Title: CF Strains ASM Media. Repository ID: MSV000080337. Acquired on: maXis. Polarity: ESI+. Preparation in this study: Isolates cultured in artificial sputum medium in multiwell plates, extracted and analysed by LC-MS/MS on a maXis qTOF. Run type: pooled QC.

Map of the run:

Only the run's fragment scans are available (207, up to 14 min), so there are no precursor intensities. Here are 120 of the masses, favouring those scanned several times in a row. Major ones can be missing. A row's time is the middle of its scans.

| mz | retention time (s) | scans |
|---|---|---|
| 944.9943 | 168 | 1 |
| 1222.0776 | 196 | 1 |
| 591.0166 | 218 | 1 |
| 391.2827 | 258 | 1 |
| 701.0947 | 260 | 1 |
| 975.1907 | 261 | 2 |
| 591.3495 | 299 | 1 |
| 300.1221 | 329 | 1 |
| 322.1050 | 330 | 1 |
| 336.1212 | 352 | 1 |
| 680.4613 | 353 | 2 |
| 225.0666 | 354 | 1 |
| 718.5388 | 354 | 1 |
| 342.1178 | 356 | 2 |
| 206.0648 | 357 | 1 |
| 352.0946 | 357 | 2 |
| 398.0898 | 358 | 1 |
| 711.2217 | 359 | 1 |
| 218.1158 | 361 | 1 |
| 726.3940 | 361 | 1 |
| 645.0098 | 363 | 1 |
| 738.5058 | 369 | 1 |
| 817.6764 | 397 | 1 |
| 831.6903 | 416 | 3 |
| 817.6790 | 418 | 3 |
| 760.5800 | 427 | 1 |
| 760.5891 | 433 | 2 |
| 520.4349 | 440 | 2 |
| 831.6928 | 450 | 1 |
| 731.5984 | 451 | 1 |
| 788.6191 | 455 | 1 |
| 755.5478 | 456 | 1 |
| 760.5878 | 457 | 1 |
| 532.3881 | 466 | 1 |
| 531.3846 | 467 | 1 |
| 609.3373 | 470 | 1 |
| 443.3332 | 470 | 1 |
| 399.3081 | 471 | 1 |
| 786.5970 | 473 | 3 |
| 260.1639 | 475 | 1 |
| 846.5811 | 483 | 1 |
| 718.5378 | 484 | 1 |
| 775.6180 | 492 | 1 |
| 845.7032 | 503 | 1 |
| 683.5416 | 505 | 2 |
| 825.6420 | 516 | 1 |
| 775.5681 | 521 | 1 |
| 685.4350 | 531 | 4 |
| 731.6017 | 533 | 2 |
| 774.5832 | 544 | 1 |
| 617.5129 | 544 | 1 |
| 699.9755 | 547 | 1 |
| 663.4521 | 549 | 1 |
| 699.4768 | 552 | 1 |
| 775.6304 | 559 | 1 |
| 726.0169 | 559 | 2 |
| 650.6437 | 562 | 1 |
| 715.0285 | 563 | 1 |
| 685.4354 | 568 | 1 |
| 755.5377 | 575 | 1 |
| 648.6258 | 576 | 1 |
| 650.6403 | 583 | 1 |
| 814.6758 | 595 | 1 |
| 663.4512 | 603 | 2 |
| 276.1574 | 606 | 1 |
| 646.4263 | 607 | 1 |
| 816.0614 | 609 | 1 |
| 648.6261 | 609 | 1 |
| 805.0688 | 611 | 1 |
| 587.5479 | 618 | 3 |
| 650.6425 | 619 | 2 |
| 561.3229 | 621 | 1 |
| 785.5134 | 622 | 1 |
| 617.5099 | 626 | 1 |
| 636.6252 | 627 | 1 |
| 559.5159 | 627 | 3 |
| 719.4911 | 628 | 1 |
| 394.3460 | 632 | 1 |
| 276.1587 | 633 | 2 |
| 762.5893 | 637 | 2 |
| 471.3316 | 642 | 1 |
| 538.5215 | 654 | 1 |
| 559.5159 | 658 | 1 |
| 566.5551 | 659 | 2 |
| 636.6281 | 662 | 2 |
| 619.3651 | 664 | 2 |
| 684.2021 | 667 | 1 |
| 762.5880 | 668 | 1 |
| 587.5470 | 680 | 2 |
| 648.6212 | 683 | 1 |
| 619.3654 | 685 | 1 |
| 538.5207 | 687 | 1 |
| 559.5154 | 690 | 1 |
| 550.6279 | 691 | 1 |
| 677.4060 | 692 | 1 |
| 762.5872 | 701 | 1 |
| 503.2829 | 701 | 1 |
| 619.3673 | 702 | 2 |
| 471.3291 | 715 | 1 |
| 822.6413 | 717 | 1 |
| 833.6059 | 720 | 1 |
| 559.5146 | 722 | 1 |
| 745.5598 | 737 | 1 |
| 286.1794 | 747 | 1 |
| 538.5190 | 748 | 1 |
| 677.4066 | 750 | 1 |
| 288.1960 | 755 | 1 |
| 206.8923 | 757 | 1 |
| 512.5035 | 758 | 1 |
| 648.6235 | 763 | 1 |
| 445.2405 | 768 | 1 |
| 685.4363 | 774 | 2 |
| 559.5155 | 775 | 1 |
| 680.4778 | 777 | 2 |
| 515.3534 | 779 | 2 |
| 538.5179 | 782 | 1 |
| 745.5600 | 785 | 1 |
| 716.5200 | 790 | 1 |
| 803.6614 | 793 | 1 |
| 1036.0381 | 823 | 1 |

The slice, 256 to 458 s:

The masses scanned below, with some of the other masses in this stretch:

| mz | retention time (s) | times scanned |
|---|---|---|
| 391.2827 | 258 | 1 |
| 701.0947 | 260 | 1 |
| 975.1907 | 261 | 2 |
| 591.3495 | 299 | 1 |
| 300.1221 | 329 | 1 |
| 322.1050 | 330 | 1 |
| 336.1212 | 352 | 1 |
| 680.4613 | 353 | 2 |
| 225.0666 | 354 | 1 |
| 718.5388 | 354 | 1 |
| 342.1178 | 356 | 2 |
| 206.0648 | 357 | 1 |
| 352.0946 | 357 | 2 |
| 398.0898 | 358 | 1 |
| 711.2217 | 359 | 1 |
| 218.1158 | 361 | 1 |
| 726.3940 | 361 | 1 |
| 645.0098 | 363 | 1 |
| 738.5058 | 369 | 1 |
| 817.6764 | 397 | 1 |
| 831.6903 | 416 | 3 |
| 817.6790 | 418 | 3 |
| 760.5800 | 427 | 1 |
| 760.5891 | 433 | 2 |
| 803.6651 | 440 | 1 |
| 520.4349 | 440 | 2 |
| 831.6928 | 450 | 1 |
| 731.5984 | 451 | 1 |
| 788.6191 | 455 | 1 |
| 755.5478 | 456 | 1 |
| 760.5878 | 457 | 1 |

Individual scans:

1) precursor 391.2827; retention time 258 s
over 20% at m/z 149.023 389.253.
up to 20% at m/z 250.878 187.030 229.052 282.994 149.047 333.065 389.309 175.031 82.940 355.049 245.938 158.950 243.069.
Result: Tentative composition C24H39O4+. This scan alone may not settle the call. Much of the strong signal is not assigned to this ion.

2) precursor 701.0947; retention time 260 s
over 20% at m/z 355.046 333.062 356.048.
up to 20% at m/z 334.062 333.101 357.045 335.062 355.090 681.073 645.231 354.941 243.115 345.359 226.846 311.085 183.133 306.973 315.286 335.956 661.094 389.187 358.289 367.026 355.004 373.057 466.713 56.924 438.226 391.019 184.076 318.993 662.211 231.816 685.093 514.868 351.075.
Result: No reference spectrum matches. Tentative formulas, best first: C29H26NaO19+ 0.20.

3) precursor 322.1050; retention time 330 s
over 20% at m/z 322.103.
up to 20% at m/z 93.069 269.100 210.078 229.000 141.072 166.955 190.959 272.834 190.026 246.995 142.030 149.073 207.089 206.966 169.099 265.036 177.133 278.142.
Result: The ion is C17H17NNaO4+. Another ion of the same compound would help confirm this.

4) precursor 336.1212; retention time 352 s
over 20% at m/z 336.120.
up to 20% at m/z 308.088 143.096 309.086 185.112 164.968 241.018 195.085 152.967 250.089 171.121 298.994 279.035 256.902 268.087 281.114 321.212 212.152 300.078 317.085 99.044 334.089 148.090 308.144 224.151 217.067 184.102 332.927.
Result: Tentative composition C18H19NNaO4+.

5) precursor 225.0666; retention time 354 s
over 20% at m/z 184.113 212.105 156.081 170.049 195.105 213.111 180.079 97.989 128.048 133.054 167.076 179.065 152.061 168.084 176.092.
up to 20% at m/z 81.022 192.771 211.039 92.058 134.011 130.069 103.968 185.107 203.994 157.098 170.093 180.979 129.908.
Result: Tentative composition C13H9N2O2+. This scan alone may not settle the call. Much of the strong signal is not assigned to this ion.

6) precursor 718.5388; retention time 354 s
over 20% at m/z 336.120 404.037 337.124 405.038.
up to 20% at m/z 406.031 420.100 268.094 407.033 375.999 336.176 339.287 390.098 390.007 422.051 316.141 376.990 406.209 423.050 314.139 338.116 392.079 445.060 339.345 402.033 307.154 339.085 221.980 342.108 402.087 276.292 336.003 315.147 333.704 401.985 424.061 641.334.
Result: Tentative composition C39H77NO8P+.

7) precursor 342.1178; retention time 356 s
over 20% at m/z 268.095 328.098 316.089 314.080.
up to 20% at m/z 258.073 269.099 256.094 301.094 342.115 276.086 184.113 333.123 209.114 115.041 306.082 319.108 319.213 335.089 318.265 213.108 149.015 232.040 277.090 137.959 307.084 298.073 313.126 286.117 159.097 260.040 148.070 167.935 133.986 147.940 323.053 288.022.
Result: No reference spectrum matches. Tentative formulas, best first: C19H20NO3S+ 0.08.

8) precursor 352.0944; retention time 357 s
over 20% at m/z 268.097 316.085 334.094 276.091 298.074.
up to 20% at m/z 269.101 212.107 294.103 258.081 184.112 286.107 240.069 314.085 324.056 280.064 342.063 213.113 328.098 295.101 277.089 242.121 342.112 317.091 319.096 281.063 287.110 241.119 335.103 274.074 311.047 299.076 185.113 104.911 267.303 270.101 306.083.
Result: [M+K]+ of C18H19NO4, probably Coumarin 314, CCOC(=O)c1cc2cc3c4c(c2oc1=O)CCCN4CCC3. Class: Coumarins and derivatives.
Fragment ions: 286.107: C16H16NO4+ from *OC(=O)c1cc2cc3c4c(c2oc1=O)CCCN4CCC3; 268.097: C16H14NO3+ from *C(=O)c1cc2cc3c4c(c2oc1=O)CCCN4CCC3; 212.107: C14H14NO+; 184.112: C13H14N+
Possible structures for C18H19NO4 [M+K]+ (probability): Coumarin 314, CCOC(=O)c1cc2cc3c4c(c2oc1=O)CCCN4CCC3 (0.83); none of these (0.17)

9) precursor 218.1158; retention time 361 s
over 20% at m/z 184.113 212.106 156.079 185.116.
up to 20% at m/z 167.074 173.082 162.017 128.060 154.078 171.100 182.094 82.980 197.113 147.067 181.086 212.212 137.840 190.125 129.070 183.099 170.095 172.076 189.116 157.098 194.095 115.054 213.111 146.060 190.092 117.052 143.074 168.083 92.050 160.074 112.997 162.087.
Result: Tentative composition C13H16NO2+. This scan alone may not settle the call.

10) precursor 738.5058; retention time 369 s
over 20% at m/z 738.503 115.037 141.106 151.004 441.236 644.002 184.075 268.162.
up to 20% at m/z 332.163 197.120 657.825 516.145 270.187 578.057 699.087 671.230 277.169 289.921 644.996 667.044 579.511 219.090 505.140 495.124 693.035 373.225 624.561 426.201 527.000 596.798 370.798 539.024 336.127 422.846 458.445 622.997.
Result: Tentative composition C41H73NO8P+. This scan alone may not settle the call.

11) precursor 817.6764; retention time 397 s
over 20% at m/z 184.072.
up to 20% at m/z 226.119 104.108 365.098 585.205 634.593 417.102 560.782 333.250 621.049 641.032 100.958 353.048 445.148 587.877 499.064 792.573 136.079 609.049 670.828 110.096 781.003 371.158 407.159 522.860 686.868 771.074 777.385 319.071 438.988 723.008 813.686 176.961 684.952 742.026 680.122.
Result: Tentative composition C46H94N2O7P+. This scan alone may not settle the call.
Fragment ions: 226.119: C8H21NO4P+; 184.072: C5H15NO4P+; 110.096: C7H12N+; 104.108: C5H14NO+

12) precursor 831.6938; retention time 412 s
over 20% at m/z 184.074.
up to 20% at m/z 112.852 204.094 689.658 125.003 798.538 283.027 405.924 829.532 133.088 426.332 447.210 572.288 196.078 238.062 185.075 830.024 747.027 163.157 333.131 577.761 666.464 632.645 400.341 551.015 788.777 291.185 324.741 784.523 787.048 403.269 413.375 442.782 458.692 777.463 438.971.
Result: Tentative composition C47H96N2O7P+.
Fragment ions: 400.341: C23H46NO4+; 238.062: C11H13NO3P+; 184.074: C5H15NO4P+

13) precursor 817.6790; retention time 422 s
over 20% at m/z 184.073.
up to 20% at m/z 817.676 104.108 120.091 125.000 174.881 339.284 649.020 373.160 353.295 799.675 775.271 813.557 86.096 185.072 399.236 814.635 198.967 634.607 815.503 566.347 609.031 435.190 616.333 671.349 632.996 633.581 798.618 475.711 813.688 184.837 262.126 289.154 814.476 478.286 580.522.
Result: Tentative composition C46H94N2O7P+.
Fragment ions: 817.676: C46H94N2O7P+ (precursor); 799.675: C46H92N2O6P+ (loss of H2O); 184.073: C5H15NO4P+; 125.000: C2H6O4P+; 104.108: C5H14NO+; 86.096: C5H12N+

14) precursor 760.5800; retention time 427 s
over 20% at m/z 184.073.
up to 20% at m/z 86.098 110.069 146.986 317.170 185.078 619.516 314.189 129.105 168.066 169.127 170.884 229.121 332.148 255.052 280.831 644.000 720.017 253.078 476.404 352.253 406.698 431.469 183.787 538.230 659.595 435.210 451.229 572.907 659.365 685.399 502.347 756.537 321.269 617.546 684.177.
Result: A weak lead: PC 34:1, C42H82NO8P, [M+H]+. This scan alone may not settle the call.
Fragment ions: 502.347: C23H53NO8P+; 317.170: C12H30O7P+; 184.073: C5H15NO4P+; 168.066: C8H10NO3+

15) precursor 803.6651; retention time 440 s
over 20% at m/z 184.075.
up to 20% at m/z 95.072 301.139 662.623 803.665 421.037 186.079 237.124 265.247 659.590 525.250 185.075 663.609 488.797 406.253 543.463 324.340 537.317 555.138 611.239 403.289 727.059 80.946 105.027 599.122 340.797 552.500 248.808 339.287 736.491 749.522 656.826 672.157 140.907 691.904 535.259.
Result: A weak lead: SM 40:0;O4, C45H93N2O8P, [M+H-H2O]+.
Fragment ions: 803.665: C45H92N2O7P+ (precursor); 662.623: C39H85NO4P+; 552.500: C34H66NO4+; 339.287: C21H39O3+

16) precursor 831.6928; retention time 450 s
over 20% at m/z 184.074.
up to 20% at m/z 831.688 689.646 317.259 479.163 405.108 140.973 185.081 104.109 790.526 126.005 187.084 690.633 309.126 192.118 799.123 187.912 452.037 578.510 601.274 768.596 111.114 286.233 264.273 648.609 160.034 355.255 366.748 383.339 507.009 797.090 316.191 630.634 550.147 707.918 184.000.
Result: Tentative composition C47H96N2O7P+.
Fragment ions: 831.688: C47H96N2O7P+ (precursor); 578.510: C36H68NO4+; 187.084: C4H16N2O4P+; 185.081: C9H13O4+; 184.074: C5H15NO4P+; 184.000: C3H7NO6P+

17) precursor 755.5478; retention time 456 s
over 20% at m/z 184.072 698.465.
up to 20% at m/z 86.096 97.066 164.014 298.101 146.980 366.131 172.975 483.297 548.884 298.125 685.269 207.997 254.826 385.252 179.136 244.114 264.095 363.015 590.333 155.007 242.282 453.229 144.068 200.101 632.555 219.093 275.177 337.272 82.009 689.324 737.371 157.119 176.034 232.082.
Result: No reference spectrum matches. No confident formula. Fragments with one fitting formula: 97.066 C6H9O+, 86.096 C5H12N+.

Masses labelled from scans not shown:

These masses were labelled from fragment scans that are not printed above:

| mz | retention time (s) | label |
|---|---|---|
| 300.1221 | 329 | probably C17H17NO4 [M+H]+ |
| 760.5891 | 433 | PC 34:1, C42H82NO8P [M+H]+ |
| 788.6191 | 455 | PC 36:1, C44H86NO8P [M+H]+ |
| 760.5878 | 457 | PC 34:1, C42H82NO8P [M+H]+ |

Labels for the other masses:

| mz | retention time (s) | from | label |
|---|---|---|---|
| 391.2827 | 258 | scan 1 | tentatively C24H39O4+ (the spectrum may be mixed) |
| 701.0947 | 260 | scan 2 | unknown |
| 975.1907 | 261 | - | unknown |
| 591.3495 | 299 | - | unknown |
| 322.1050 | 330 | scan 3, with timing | probably [M+Na]+ of the molecule that gives 300.1221 (C17H17NO4) |
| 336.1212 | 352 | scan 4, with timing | probably [M+Na]+ of the molecule that gives 352.0946 (likely Coumarin 314), usually a lab contaminant |
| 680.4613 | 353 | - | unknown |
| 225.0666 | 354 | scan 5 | tentatively C13H9N2O2+ (the spectrum may be mixed) |
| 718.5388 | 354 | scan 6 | tentatively C39H77NO8P+ |
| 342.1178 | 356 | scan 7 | unknown |
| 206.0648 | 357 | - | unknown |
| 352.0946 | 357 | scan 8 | likely Coumarin 314, C18H19NO4 [M+K]+, usually a lab contaminant |
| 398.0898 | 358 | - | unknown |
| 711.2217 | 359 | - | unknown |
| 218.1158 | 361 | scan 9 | tentatively C13H16NO2+ |
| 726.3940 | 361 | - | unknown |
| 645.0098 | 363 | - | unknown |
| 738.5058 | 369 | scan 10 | tentatively C41H73NO8P+ |
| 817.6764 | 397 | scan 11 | tentatively C46H94N2O7P+ |
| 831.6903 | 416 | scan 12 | tentatively C47H96N2O7P+ |
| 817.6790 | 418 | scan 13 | tentatively C46H94N2O7P+ |
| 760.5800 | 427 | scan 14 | tentatively PC 34:1, C42H82NO8P [M+H]+ |
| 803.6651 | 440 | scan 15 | tentatively SM 40:0;O4, C45H93N2O8P [M+H-H2O]+ |
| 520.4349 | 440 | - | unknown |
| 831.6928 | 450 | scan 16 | tentatively C47H96N2O7P+ |
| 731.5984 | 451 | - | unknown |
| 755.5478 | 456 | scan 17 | unknown |

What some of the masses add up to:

- At 329 s, 2 masses probably come from one molecule, C17H17NO4: 300.1221 [M+H]+ and 322.1050 [M+Na]+.
- At 357 s, 2 masses probably come from one molecule, likely Coumarin 314 (C18H19NO4), usually a lab contaminant: 352.0946 [M+K]+ and 336.1212 [M+Na]+.